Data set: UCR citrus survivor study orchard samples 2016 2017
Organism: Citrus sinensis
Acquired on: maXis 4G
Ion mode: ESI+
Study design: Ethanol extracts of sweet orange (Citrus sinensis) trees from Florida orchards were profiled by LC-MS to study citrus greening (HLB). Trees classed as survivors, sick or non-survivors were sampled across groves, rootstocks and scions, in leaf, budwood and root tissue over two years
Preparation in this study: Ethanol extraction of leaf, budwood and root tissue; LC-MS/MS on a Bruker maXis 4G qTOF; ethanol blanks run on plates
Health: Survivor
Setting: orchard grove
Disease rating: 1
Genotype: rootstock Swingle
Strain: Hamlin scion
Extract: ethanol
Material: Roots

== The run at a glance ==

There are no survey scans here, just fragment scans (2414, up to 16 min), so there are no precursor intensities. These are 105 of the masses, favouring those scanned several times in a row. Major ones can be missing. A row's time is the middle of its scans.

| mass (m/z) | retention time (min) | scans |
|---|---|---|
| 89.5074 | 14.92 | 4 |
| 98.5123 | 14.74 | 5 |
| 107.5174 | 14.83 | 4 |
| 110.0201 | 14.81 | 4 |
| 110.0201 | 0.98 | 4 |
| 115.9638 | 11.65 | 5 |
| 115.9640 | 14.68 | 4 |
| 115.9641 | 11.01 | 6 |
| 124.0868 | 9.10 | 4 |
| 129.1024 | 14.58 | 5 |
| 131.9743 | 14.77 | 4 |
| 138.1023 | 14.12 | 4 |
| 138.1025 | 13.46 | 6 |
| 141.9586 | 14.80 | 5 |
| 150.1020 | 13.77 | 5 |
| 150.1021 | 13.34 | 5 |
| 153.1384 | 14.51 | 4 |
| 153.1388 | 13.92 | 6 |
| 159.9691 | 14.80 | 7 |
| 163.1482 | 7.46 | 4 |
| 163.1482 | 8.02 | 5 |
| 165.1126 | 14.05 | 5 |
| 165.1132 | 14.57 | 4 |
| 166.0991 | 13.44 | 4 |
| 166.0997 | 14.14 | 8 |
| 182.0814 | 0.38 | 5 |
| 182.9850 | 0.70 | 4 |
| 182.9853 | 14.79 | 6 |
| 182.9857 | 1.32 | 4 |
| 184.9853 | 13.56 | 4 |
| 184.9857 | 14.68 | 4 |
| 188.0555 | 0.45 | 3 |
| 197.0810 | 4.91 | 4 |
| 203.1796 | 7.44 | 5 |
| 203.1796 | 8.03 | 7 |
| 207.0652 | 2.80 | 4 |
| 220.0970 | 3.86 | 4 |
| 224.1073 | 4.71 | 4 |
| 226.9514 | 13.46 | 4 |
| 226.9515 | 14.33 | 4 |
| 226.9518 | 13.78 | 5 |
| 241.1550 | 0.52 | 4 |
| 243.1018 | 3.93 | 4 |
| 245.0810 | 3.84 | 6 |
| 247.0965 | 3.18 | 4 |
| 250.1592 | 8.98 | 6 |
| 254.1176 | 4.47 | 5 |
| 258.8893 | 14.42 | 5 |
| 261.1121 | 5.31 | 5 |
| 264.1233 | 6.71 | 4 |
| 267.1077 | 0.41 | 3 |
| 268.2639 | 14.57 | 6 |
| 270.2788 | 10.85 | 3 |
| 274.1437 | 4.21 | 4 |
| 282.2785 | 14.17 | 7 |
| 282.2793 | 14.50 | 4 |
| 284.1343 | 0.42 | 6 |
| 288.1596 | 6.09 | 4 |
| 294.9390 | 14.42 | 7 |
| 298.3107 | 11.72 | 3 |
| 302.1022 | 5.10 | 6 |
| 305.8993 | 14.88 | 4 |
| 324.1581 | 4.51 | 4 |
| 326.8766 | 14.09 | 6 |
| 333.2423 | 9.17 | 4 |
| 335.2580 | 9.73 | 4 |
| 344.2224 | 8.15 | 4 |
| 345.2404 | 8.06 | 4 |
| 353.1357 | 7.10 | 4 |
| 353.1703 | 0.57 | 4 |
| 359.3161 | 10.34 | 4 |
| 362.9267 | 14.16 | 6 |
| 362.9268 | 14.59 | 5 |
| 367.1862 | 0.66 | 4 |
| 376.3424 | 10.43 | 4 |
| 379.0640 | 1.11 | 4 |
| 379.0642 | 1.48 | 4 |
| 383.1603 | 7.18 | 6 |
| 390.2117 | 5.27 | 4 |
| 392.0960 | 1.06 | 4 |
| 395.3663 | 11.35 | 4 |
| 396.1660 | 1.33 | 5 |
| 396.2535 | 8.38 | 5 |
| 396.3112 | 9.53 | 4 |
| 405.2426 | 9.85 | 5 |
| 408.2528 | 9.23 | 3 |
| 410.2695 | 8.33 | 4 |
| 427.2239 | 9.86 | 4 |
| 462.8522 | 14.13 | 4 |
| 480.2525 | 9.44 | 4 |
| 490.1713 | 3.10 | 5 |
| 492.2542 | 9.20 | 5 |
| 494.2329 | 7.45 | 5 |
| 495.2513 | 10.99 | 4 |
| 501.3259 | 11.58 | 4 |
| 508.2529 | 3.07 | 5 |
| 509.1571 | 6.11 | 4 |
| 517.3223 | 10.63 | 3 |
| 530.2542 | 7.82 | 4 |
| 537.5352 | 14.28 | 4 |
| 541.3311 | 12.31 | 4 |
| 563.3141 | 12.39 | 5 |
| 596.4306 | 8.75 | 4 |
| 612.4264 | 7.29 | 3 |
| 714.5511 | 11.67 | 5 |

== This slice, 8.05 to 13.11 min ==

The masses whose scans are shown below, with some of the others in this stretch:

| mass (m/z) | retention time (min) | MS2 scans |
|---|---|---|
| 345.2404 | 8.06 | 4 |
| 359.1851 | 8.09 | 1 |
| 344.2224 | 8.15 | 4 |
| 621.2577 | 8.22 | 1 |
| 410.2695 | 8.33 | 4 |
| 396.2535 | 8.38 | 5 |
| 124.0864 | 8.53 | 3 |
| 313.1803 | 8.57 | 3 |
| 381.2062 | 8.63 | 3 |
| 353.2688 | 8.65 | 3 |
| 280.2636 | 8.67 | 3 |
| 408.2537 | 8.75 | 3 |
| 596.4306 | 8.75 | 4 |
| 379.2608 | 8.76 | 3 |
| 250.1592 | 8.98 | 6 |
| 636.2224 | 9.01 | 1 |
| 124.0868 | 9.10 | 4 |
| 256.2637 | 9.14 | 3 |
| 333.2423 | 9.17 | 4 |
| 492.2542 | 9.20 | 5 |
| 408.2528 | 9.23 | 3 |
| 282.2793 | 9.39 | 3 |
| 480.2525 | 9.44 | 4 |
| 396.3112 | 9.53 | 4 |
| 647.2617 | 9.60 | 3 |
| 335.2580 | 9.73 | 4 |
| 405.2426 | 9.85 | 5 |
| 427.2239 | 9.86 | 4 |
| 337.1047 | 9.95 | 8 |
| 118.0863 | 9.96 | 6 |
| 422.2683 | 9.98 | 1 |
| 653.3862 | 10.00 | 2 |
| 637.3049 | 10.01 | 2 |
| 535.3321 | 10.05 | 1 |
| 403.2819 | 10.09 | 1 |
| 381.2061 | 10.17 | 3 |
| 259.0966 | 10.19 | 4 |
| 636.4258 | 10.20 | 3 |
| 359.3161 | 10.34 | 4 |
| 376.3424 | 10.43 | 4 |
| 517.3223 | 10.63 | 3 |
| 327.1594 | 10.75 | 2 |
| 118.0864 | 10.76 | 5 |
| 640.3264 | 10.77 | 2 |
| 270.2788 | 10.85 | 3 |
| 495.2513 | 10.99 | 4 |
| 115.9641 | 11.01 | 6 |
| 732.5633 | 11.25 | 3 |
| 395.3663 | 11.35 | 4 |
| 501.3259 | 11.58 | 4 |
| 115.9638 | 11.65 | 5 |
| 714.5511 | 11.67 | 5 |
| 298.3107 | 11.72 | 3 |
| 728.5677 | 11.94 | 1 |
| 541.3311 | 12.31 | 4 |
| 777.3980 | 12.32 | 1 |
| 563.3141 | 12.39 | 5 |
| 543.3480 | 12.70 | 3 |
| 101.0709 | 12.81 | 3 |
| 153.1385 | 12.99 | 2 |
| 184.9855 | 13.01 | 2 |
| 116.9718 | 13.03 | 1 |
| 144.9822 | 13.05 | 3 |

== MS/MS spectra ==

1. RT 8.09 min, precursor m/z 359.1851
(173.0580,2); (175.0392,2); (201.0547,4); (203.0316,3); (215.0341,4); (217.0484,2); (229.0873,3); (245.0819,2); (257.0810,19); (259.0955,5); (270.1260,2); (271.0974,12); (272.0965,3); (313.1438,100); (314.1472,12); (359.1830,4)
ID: C21H27O5+; most likely C21H26O5 as [M+H]+. No structure assigned.
Peak assignments: 359.1830 C21H27O5+ (precursor); 313.1438 C19H21O4+; 271.0974 C16H15O4+; 257.0810 C15H13O4+; 215.0341 C12H7O4+; 201.0547 C12H9O3+

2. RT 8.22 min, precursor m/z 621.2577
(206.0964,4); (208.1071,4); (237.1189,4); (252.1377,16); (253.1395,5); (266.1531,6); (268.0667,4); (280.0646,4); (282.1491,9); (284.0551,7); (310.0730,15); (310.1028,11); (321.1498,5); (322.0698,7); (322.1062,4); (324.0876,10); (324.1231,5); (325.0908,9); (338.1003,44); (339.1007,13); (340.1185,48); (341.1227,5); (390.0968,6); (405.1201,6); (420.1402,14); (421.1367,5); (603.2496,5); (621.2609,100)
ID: C30H34FN8O6+ fits the precursor's mass; [M+H]+ of C30H33FN8O6. Structure not assigned.
Peak assignments: 621.2609 C30H34FN8O6+ (precursor); 421.1367 C19H17N8O4+; 325.0908 C22H12FNO+•; 324.1231 C19H18NO4+; 322.1062 C12H13FN7O3+; 322.0698 C11H9FN7O4+; 321.1498 C18H22FO4+; 284.0551 C15H10NO5+; 237.1189 C7H17N4O5+; 206.0964 C15H12N+

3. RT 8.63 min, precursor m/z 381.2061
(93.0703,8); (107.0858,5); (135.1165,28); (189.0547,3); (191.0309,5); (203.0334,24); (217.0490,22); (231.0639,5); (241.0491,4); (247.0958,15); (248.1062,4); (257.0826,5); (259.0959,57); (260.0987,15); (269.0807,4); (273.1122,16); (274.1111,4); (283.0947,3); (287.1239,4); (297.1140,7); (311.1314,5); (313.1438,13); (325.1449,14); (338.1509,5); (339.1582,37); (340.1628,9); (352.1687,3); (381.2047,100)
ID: Best ion formula, uncertain: C24H29O4+.
Peak assignments: 381.2047 C24H29O4+ (precursor); 339.1582 C21H23O4+; 313.1438 C19H21O4+; 273.1122 C16H17O4+; 269.0807 C16H13O4+; 259.0959 C15H15O4+; 247.0958 C14H15O4+; 241.0491 C14H9O4+; 217.0490 C12H9O4+; 203.0334 C11H7O4+; 189.0547 C11H9O3+; 135.1165 C10H15+; 107.0858 C8H11+; 93.0703 C7H9+

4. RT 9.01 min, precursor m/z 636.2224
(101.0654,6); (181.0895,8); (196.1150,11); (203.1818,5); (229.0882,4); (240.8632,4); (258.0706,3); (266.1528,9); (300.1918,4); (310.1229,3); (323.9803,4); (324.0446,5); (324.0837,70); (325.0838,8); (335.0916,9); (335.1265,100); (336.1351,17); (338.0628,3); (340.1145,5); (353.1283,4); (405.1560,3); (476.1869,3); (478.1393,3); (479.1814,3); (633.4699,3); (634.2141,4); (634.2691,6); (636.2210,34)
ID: Candidate ion formulas, none certain: C29H38N3O11S+ 0.12.

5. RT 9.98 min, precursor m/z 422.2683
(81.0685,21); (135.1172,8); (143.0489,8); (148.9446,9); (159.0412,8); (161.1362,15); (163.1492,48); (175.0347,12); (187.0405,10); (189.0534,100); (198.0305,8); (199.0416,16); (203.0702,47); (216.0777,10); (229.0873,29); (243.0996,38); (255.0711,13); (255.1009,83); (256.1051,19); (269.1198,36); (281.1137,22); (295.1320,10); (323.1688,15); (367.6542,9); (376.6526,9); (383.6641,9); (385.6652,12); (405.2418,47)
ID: Neutral losses: NH3 to 405.2418. Low-mass fragments fit 135.1172 C10H15+.

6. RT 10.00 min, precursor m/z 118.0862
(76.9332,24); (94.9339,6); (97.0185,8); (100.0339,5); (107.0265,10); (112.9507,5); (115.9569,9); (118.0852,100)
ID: Best ion formula, uncertain: C5H12NO2+.

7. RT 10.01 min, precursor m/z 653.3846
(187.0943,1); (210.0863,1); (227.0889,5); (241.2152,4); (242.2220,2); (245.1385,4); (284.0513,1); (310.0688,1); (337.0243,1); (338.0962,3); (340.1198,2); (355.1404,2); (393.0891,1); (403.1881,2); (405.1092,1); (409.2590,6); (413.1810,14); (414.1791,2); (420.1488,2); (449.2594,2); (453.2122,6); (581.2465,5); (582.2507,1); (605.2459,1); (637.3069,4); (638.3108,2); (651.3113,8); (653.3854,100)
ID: Best ion formula, uncertain: C33H58NaO11+. A better scan would help confirm this.

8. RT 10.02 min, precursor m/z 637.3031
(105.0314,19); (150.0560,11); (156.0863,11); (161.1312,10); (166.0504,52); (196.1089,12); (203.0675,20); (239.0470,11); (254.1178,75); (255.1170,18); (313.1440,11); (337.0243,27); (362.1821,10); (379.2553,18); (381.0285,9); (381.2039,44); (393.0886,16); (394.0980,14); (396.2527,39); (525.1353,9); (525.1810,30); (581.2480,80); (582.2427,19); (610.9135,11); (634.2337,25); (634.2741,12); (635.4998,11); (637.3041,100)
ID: Best ion formula, uncertain: C23H46N6NaO13+. A better scan would help confirm this.
Peak assignments: 637.3041 C23H46N6NaO13+ (precursor); 394.0980 C14H20NO12+; 379.2553 C16H35N4O6+; 362.1821 C16H28NO8+; 254.1178 C16H16NO2+; 166.0504 C8H8NO3+; 150.0560 C8H8NO2+; 105.0314 C5H6NaO+
Structure candidates for C23H46N6O13 [M+Na]+, most likely first: 18% Neomycin, NCC1OC(OC2C(CO)OC(OC3C(O)C(N)CC(N)C3OC3OC(CN)C(O)C(O)C3N)C2O)C(N)C(O)C1O; 82% something else

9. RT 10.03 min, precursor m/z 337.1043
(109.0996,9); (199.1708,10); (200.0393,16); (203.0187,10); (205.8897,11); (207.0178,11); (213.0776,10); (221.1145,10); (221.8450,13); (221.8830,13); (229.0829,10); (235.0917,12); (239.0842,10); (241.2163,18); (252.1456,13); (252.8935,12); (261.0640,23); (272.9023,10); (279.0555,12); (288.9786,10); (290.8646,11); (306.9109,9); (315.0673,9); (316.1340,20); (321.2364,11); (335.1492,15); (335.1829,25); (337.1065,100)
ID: Best ion formula, uncertain: C18H18NaO5+. A better scan would help confirm this. Much of the strong signal is not assigned to this ion.

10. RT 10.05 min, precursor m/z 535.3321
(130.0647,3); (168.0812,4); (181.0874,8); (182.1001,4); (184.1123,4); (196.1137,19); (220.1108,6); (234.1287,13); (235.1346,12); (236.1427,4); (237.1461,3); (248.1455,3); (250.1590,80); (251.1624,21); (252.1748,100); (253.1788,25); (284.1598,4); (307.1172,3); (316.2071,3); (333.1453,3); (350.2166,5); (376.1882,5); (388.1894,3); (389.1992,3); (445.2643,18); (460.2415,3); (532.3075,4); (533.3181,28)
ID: Best ion formula, uncertain: C36H43N2O2+. Another ion of the same compound would help confirm this.
Peak assignments: 445.2643 C32H33N2+; 252.1748 C18H22N+; 250.1590 C18H20N+; 236.1427 C17H18N+; 235.1346 C17H17N+•; 234.1287 C17H16N+; 168.0812 C12H10N+

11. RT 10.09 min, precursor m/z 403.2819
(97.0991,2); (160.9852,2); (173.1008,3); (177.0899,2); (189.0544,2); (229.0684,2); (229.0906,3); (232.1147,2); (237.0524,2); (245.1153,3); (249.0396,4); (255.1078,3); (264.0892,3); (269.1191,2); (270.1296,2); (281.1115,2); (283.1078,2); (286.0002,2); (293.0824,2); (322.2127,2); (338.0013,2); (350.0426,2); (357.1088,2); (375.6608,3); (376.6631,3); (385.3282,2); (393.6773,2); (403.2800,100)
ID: Ion formula C23H40NaO4+; adduct and structure open. Another ion of the same compound would help confirm this.

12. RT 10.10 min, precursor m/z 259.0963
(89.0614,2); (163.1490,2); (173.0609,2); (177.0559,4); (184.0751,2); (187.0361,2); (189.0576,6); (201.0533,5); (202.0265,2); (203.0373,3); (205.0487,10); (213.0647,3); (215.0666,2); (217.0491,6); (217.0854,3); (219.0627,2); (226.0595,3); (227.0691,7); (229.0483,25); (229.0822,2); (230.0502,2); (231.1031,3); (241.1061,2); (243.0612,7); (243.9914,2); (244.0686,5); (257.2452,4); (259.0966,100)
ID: Ion formula C15H15O4+; adduct and structure open. A better scan would help confirm this.

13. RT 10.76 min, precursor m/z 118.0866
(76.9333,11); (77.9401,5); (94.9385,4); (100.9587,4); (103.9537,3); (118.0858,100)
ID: Ion formula C5H12NO2+; adduct and structure open. A better scan would help confirm this.

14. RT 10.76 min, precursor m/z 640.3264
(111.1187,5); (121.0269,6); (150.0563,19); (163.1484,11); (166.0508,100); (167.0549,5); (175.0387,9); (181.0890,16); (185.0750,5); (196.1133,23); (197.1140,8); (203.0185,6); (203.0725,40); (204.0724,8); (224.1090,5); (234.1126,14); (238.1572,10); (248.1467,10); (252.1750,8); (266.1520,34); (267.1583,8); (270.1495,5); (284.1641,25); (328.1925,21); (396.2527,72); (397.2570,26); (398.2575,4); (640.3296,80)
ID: Best ion formula, uncertain: C39H46NO7+. Another ion of the same compound would help confirm this.
Peak assignments: 640.3296 C39H46NO7+ (precursor); 396.2527 C25H34NO3+; 284.1641 C18H22NO2+; 270.1495 C17H20NO2+; 266.1520 C15H22O4+•; 252.1750 C18H22N+; 234.1126 C13H16NO3+; 203.0725 C15H9N+•; 203.0185 C7H7O7+; 181.0890 C13H11N+•; 175.0387 C10H7O3+; 166.0508 C8H8NO3+; 163.1484 C12H19+

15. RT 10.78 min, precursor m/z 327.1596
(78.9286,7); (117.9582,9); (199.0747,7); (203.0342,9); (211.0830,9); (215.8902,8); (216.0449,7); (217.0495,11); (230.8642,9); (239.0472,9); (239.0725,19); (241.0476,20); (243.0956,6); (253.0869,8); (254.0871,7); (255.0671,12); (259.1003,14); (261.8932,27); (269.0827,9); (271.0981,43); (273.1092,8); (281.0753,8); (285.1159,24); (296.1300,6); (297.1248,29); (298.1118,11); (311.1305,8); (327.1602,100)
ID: Best ion formula, uncertain: C20H23O4+.

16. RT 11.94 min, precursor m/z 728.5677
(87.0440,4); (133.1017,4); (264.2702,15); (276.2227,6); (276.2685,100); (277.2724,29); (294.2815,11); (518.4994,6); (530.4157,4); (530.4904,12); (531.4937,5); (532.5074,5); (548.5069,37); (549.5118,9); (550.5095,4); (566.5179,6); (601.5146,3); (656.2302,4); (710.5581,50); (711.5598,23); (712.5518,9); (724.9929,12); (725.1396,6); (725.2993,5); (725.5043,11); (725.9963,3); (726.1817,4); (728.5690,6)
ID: Best ion formula, uncertain: C41H78NO9+. A better scan would help confirm this.
Peak assignments: 728.5690 C41H78NO9+ (precursor); 710.5581 C41H76NO8+; 532.5074 C35H66NO2+; 276.2685 C19H34N+

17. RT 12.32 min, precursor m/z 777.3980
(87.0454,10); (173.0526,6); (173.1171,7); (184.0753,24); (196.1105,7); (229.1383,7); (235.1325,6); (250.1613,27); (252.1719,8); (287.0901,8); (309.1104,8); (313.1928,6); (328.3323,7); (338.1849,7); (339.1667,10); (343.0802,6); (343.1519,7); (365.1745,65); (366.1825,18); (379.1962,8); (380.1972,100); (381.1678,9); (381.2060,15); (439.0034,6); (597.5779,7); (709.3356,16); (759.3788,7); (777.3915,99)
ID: Neutral losses: C5H8 to 709.3356. Low-mass fragments fit 173.1171 C9H17O3+.

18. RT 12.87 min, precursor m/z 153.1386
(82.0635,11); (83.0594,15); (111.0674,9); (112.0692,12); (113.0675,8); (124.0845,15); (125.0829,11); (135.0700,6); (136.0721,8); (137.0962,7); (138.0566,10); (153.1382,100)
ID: Ion formula C9H17N2+; adduct and structure open. A better scan would help confirm this.

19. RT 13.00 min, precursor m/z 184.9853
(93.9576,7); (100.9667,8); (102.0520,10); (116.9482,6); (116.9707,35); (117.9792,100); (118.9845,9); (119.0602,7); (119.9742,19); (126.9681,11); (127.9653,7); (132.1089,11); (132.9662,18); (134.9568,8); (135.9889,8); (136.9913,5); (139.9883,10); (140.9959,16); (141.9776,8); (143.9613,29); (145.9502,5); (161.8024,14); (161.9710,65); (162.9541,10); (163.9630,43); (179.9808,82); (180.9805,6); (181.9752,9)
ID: Likely inorganic or metal-containing ion.

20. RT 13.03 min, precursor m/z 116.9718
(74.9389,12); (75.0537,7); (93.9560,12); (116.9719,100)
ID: Likely inorganic or metal-containing ion. A better scan would help confirm this.

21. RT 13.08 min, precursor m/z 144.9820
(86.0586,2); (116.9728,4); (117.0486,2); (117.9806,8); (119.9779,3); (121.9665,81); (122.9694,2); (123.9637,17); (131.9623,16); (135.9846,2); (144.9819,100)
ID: Likely inorganic or metal-containing ion.

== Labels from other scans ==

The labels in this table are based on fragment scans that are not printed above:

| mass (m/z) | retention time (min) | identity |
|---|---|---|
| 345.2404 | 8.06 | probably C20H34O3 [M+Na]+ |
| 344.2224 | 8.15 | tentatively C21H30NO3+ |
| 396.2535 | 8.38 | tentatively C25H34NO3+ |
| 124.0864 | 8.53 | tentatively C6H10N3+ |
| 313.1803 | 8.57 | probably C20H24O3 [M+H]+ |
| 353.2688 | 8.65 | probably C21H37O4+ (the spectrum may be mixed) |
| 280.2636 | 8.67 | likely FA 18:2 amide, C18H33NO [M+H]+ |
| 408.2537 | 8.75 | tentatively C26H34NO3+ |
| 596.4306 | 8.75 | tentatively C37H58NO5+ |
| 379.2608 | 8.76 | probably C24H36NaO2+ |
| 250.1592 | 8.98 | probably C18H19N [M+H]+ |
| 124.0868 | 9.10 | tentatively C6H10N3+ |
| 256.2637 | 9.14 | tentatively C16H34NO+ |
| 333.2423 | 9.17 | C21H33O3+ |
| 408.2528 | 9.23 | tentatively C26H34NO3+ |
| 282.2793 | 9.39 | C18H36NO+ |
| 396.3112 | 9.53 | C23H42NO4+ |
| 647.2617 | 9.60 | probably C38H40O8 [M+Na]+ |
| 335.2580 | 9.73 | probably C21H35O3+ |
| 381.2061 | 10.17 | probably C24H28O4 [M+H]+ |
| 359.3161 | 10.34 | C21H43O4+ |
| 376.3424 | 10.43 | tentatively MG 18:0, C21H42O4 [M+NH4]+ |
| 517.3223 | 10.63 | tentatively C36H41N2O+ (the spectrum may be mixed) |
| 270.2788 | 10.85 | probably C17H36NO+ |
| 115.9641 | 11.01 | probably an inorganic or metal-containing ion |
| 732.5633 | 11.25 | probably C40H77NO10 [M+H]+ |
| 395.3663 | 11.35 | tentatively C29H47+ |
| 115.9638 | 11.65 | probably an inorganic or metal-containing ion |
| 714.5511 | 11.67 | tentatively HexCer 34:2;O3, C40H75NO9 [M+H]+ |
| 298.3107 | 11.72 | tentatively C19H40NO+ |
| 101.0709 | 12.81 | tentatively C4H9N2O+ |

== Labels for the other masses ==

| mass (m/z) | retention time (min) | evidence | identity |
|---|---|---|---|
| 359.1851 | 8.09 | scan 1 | probably C21H26O5 [M+H]+ |
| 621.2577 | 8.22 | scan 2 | probably C30H33FN8O6 [M+H]+ |
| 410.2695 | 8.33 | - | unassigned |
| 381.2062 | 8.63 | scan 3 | tentatively C24H29O4+ |
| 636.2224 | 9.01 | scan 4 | unassigned |
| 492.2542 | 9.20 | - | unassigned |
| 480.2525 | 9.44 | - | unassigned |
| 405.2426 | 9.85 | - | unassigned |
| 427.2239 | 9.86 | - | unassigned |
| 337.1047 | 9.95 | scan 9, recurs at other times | tentatively C18H18NaO5+ (the spectrum may be mixed) (perhaps background, or a peak's tail) |
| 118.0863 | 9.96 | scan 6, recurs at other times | tentatively C5H12NO2+ (perhaps background, or a peak's tail) |
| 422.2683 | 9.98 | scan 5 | unassigned |
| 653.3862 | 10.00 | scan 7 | tentatively C33H58NaO11+ |
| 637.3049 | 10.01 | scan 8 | tentatively C23H46N6NaO13+ |
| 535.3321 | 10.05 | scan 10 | tentatively C36H43N2O2+ |
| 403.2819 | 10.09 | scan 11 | probably C23H40NaO4+ |
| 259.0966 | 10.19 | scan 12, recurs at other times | probably C15H15O4+ (perhaps background, or a peak's tail) |
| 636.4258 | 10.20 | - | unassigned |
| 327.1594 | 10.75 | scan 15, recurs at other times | tentatively C20H23O4+ (perhaps background, or a peak's tail) |
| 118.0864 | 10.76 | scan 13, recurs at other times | probably C5H12NO2+ (perhaps background, or a peak's tail) |
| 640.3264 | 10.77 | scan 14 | tentatively C39H46NO7+ |
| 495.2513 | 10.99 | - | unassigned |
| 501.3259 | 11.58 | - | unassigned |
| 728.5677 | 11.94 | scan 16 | tentatively C41H78NO9+ |
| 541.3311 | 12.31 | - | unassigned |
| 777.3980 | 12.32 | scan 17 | unassigned |
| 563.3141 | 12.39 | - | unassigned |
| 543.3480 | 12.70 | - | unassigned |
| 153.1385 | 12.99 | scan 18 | probably C9H17N2+ |
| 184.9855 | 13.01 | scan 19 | probably an inorganic or metal-containing ion |
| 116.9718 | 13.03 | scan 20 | probably an inorganic or metal-containing ion |
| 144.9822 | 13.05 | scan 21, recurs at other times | probably an inorganic or metal-containing ion (perhaps background, or a peak's tail) |